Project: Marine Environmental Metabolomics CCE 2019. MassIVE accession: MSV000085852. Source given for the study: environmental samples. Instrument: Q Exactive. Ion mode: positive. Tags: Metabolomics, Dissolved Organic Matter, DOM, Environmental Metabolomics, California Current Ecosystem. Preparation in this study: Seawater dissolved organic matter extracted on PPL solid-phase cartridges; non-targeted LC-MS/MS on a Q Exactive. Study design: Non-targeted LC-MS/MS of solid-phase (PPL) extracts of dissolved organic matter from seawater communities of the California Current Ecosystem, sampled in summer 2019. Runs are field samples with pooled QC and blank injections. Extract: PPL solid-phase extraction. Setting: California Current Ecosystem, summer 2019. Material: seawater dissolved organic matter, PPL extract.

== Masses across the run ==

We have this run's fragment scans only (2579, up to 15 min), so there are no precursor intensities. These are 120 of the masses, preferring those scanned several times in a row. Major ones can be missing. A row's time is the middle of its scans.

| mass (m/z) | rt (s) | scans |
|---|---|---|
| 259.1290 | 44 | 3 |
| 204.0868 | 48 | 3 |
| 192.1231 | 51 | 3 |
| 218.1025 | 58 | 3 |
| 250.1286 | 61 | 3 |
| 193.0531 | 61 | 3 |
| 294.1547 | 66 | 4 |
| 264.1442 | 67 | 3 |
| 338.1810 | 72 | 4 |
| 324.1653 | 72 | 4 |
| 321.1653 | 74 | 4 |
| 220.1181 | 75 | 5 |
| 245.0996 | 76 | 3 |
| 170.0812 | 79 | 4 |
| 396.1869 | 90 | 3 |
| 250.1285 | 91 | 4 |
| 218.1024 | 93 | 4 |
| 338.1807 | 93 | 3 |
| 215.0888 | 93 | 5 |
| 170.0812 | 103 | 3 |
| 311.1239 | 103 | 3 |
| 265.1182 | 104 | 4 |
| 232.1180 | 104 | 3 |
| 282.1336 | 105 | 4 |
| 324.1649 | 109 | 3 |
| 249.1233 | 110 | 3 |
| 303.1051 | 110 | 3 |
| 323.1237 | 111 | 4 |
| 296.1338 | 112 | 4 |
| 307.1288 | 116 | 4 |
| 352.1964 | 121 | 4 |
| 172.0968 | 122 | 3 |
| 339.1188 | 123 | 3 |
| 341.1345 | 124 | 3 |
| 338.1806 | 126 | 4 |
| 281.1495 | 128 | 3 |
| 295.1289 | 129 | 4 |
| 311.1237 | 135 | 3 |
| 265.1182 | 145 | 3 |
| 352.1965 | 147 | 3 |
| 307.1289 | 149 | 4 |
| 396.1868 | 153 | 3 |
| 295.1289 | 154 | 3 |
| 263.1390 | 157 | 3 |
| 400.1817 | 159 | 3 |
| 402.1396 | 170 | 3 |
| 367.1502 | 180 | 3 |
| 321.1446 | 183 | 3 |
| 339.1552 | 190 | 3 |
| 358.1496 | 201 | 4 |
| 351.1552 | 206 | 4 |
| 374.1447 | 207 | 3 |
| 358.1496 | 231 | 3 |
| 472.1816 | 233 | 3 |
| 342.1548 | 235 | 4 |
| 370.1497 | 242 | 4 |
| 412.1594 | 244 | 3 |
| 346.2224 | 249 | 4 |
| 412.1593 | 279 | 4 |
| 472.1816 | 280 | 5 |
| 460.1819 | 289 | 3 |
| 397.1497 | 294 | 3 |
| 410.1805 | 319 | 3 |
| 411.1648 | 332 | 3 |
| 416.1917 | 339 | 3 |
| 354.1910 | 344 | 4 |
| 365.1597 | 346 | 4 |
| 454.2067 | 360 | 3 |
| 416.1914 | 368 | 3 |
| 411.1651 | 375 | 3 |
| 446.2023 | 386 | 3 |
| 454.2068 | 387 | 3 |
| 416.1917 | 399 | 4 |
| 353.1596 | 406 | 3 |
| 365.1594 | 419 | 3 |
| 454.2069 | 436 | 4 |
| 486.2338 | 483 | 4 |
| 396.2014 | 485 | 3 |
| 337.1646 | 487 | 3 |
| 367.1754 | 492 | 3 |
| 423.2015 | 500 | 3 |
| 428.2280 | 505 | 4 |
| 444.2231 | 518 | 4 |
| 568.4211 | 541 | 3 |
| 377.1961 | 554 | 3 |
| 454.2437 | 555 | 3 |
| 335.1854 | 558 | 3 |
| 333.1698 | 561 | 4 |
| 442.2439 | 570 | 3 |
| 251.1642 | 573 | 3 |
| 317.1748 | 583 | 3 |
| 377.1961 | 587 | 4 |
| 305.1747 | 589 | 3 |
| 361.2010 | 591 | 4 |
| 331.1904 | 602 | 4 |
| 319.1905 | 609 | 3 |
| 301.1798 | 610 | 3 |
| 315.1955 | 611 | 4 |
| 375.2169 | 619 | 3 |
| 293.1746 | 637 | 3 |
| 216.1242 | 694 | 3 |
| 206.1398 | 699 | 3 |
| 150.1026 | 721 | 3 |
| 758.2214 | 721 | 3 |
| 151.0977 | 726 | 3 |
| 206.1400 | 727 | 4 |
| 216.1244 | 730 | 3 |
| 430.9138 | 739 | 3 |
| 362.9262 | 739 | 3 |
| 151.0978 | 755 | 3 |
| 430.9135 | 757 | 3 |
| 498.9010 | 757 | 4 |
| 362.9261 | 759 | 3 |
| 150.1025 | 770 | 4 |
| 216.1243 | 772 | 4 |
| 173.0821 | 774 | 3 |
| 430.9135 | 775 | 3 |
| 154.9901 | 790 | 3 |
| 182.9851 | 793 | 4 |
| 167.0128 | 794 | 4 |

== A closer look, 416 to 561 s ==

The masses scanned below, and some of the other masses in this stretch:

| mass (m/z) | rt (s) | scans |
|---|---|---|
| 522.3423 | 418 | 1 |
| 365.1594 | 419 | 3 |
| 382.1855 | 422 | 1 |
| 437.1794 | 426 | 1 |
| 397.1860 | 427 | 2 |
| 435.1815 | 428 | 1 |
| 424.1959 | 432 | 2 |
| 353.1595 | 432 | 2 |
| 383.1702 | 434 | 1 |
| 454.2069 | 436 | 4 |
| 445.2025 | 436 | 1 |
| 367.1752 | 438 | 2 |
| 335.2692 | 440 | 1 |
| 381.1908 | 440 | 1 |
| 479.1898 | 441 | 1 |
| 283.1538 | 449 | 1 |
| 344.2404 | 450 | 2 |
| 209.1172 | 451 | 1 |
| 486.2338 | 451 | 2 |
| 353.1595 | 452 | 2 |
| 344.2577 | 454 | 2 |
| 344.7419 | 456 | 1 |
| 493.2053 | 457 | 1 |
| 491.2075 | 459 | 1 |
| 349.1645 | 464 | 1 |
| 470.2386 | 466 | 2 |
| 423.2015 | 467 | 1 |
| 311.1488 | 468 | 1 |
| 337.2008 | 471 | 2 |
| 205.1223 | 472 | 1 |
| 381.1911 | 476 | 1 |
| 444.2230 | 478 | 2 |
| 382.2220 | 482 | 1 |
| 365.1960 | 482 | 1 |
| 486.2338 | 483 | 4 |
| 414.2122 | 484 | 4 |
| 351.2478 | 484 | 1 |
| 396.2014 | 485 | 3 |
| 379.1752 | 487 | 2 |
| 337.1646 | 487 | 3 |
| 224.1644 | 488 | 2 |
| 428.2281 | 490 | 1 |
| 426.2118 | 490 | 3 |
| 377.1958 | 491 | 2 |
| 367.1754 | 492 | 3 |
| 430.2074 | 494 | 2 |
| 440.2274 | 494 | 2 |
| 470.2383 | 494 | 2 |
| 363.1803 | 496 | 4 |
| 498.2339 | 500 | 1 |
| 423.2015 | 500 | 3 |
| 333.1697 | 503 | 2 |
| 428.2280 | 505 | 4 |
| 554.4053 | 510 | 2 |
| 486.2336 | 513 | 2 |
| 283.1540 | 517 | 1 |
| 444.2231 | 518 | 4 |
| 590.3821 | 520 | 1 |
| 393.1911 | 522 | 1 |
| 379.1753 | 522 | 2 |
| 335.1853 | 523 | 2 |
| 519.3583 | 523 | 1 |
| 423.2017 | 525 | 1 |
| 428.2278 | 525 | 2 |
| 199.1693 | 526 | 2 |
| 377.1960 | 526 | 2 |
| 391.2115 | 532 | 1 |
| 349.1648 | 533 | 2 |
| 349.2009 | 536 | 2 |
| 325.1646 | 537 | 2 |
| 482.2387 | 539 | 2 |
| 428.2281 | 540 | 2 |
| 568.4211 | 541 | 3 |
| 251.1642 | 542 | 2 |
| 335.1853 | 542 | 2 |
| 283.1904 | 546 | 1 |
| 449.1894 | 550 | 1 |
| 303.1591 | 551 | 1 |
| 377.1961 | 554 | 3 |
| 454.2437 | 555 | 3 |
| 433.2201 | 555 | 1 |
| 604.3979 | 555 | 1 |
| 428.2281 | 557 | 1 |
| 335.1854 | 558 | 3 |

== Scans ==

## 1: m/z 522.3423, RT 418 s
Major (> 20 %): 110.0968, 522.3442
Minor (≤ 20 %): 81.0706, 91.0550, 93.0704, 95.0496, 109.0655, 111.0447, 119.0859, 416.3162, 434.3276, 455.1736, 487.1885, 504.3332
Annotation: Tentative composition C29H48NO7+. A better scan would help confirm this. (p = 0.77)

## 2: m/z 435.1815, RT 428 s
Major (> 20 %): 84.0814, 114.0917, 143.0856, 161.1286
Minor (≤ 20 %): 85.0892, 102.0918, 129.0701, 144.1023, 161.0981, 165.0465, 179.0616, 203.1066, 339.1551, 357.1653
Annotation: Small ions: 161.1286 C7H17N2O2+, 143.0856 C11H11+, 114.0917 C6H12NO+, 102.0918 C5H12NO+, 84.0814 C5H10N+.

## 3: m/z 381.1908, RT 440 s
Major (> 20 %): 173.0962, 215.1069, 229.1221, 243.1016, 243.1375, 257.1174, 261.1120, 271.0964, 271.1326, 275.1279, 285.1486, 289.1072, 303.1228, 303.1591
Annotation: Likely formula C20H28O7 ([M+H]+, ion C20H29O7+). (p = 0.96)

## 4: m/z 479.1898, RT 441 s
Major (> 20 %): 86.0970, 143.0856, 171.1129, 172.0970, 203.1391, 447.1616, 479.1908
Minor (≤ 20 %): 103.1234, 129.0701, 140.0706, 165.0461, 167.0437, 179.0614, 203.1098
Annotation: Small ions: 172.0970 C8H14NO3+, 171.1129 C8H15N2O2+, 143.0856 C11H11+, 129.0701 C10H9+, 86.0970 C5H12N+.

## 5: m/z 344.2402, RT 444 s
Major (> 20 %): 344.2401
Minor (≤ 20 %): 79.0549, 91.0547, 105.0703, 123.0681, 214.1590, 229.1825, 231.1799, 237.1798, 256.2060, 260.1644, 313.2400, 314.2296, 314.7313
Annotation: Neutral losses: CH2O to 314.2296. Small ions: 105.0703 C8H9+, 91.0547 C7H7+, 79.0549 C6H7+.

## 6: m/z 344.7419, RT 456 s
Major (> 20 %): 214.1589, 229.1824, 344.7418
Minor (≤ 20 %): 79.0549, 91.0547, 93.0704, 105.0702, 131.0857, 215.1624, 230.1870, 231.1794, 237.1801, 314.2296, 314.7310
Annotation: Small ions: 131.0857 C10H11+, 105.0702 C8H9+, 93.0704 C7H9+, 91.0547 C7H7+, 79.0549 C6H7+.

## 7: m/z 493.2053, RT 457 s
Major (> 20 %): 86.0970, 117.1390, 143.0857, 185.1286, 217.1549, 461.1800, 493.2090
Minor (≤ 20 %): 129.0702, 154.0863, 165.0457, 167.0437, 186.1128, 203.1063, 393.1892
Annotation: Tentative formulas, best first: C19H34N4O9P+, score 0.09. Neutral losses: CH4O to 461.1800. Small ions: 154.0863 C8H12NO2+, 143.0857 C11H11+, 129.0702 C10H9+, 117.1390 C6H17N2+, 86.0970 C5H12N+.

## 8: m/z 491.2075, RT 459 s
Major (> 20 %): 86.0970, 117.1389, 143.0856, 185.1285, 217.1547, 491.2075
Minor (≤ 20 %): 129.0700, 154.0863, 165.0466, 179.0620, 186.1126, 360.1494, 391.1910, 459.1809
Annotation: Tentative composition C23H37Cl2N2O5+. (p = 0.75)

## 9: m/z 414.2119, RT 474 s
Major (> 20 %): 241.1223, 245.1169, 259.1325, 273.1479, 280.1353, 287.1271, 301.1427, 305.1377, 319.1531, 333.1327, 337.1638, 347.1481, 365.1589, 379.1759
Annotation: Ion formula C20H32NO8+; adduct and structure open.

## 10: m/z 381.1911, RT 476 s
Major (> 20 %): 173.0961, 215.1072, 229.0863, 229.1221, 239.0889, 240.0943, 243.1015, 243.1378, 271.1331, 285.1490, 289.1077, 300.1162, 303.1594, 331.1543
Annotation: Likely formula C20H28O7 ([M+H]+, ion C20H29O7+). (p = 0.94)

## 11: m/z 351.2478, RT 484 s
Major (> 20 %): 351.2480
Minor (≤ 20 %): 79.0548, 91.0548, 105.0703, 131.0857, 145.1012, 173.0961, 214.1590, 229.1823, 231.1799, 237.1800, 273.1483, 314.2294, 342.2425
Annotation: Small ions: 131.0857 C10H11+, 105.0703 C8H9+, 91.0548 C7H7+, 79.0548 C6H7+.

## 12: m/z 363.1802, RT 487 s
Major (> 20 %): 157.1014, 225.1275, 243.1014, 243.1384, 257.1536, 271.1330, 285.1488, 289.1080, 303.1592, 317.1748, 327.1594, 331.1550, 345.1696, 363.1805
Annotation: Ion formula C20H27O6+; adduct and structure open. (p = 1.00)

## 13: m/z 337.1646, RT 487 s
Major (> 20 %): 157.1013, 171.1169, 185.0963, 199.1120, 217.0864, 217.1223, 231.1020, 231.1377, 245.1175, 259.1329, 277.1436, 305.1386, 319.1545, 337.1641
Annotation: Ion formula C18H25O6+; adduct and structure open. (p = 1.00)

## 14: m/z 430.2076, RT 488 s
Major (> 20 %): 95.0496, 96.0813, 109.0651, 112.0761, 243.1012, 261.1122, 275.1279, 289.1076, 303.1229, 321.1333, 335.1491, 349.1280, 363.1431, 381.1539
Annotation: Ion formula C20H32NO9+; adduct and structure open. (p = 0.94)

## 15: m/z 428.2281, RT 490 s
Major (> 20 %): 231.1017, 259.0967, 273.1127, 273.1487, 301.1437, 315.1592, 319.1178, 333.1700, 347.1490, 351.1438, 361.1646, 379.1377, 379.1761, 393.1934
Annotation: Likely formula C21H30O8 ([M+NH4]+, ion C21H34NO8+). (p = 0.96)

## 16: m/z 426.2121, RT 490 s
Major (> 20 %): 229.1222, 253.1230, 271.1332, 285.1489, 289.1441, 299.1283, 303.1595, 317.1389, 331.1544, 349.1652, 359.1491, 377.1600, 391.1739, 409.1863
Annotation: Likely formula C21H28O8 ([M+NH4]+, ion C21H32NO8+). (p = 0.94)

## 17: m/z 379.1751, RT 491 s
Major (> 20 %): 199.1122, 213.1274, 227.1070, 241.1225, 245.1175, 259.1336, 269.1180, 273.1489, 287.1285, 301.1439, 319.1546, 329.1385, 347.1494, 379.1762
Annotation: Ion formula C20H27O7+; adduct and structure open. (p = 1.00)

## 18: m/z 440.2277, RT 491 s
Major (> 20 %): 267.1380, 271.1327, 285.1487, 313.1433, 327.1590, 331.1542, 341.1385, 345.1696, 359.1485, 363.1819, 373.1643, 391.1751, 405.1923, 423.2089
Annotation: Likely formula C22H30O8 ([M+NH4]+, ion C22H34NO8+). (p = 0.98)

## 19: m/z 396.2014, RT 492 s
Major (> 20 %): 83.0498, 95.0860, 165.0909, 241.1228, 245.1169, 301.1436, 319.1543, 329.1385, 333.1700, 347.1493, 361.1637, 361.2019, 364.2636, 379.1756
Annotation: Ion formula C20H30NO7+; adduct and structure open. (p = 1.00)

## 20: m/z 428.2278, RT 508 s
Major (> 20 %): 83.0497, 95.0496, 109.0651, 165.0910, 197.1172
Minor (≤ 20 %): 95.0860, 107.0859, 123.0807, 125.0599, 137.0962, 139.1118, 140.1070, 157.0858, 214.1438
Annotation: Likely formula C21H30O8 ([M+NH4]+, ion C21H34NO8+). A better scan would help confirm this. (p = 0.90)

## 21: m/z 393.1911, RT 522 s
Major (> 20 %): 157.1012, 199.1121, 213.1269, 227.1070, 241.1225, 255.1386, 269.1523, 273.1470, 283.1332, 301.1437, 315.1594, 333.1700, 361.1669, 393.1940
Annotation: Likely formula C21H28O7 ([M+H]+, ion C21H29O7+). (p = 0.87)

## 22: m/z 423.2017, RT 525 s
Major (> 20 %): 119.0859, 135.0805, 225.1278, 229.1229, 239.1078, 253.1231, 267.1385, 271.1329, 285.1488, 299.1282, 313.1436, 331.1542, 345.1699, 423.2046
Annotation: Likely formula C22H30O8 ([M+H]+, ion C22H31O8+). (p = 0.88)

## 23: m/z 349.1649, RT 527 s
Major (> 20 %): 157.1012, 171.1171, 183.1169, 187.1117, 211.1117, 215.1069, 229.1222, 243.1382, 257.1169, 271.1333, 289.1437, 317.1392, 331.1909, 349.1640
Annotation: Ion formula C19H25O6+; adduct and structure open. (p = 1.00)

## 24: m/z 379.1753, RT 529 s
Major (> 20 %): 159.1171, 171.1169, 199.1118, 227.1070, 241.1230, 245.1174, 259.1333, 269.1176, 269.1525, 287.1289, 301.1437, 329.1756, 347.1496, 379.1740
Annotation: Likely formula C20H26O7 ([M+H]+, ion C20H27O7+). (p = 0.74)

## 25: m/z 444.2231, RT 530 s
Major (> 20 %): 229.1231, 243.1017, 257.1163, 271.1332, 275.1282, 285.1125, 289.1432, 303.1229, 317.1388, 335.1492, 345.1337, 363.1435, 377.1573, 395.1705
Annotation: Likely formula C21H30O9 ([M+NH4]+, ion C21H34NO9+). (p = 0.93)

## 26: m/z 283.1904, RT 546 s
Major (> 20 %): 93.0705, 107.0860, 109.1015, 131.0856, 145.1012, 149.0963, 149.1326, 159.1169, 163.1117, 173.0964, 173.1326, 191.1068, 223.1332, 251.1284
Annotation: Tentative composition C16H27O4+. (p = 0.76)

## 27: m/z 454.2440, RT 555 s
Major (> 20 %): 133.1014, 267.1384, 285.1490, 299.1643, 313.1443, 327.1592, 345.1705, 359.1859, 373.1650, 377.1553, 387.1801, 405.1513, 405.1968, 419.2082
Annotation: Likely formula C23H32O8 ([M+NH4]+, ion C23H36NO8+). (p = 0.97)

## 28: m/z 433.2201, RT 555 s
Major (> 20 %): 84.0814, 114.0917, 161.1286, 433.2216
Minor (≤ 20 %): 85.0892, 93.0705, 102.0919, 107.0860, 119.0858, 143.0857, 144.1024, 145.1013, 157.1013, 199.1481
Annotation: Tentative formulas, best first: C20H29N6O5+, score 0.10. Small ions: 161.1286 C7H17N2O2+, 157.1013 C12H13+, 114.0917 C6H12NO+, 102.0919 C5H12NO+, 84.0814 C5H10N+.

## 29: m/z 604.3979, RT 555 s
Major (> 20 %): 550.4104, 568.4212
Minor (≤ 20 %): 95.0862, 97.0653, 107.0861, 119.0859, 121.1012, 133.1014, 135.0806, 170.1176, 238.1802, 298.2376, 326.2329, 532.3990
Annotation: Small ions: 170.1176 C9H16NO2+, 95.0862 C7H11+.

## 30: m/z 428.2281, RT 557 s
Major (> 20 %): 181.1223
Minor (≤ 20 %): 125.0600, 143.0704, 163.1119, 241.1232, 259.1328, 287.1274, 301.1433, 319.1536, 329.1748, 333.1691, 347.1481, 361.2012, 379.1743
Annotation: Tentative composition C21H34NO8+. (p = 0.76)

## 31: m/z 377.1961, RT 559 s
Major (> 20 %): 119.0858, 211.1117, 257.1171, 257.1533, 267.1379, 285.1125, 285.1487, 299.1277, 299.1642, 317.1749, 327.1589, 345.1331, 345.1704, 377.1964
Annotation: Likely formula C21H28O6 ([M+H]+, ion C21H29O6+). (p = 0.87)

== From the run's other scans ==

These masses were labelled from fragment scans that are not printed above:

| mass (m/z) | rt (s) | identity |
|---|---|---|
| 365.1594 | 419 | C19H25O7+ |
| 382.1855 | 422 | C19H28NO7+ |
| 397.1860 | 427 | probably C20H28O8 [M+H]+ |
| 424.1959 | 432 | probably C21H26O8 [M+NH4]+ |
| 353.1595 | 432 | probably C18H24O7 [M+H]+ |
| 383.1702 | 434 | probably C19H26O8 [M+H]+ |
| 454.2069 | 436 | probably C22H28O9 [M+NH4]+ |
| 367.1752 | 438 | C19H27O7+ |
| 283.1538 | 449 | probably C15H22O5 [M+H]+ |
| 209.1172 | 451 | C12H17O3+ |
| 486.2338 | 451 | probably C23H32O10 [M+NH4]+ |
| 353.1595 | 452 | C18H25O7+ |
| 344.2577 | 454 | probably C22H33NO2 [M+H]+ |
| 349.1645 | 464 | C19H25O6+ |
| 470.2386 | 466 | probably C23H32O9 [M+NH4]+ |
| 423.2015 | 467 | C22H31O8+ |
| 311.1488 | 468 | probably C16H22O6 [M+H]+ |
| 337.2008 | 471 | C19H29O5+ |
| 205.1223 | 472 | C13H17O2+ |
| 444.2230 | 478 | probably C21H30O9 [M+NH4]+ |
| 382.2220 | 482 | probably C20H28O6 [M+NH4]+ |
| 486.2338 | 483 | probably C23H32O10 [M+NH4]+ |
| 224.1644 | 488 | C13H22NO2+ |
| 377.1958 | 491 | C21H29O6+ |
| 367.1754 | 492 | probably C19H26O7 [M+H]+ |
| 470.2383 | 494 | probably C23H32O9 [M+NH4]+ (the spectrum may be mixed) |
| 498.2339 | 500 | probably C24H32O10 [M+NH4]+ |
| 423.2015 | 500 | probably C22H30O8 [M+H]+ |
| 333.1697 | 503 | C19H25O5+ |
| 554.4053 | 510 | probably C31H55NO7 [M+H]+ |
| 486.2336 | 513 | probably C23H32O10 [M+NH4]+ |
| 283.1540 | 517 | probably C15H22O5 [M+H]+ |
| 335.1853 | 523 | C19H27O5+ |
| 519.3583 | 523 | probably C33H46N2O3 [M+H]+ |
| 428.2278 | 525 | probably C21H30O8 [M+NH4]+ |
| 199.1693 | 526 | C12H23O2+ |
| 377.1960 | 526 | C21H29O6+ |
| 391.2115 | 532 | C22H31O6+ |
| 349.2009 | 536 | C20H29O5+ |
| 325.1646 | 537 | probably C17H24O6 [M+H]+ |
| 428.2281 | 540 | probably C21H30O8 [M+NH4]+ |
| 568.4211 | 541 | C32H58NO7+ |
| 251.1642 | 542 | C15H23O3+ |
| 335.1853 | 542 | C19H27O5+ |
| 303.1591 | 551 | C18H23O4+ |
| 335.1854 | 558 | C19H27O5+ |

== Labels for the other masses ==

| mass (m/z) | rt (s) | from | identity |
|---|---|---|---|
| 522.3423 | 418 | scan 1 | tentatively C29H48NO7+ |
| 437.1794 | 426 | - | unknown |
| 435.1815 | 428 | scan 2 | unknown |
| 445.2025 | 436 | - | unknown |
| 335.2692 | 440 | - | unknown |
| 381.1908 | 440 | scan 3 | probably C20H28O7 [M+H]+ |
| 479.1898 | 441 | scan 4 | unknown |
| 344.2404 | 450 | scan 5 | unknown |
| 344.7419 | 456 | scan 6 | unknown |
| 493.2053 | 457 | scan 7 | unknown |
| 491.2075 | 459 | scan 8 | tentatively C23H37Cl2N2O5+ |
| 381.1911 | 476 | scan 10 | probably C20H28O7 [M+H]+ |
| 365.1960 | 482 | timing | probably [M+H]+ of the molecule that gives 382.2220 (C20H28O6) |
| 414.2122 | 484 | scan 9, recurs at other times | probably C20H32NO8+ (perhaps background, or a peak's tail) |
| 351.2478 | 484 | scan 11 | unknown |
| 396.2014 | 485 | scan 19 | C20H30NO7+ |
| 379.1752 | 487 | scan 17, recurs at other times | C20H27O7+ (perhaps background, or a peak's tail) |
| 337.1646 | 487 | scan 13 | C18H25O6+ |
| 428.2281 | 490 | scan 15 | probably C21H30O8 [M+NH4]+ |
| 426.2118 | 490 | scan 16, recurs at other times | probably C21H28O8 [M+NH4]+ (perhaps background, or a peak's tail) |
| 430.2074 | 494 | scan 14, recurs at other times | C20H32NO9+ (perhaps background, or a peak's tail) |
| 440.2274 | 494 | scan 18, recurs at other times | probably C22H30O8 [M+NH4]+ (perhaps background, or a peak's tail) |
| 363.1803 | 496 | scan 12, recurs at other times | C20H27O6+ (perhaps background, or a peak's tail) |
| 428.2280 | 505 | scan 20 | probably C21H30O8 [M+NH4]+ |
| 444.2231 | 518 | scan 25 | probably C21H30O9 [M+NH4]+ |
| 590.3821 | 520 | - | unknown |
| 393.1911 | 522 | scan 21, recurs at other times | probably C21H28O7 [M+H]+ (perhaps background, or a peak's tail) |
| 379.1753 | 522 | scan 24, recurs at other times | probably C20H26O7 [M+H]+ (perhaps background, or a peak's tail) |
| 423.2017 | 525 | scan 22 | probably C22H30O8 [M+H]+ |
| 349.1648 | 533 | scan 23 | C19H25O6+ |
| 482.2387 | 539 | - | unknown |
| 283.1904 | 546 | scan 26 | tentatively C16H27O4+ |
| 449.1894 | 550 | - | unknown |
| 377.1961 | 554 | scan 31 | probably C21H28O6 [M+H]+ |
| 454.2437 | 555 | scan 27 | probably C23H32O8 [M+NH4]+ |
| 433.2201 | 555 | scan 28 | unknown |
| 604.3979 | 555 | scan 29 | unknown |
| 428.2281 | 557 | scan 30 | tentatively C21H34NO8+ |

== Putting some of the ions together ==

- At 482 s, 2 masses probably come from one molecule, C20H28O6: 382.2220 [M+NH4]+ and 365.1960 [M+H]+.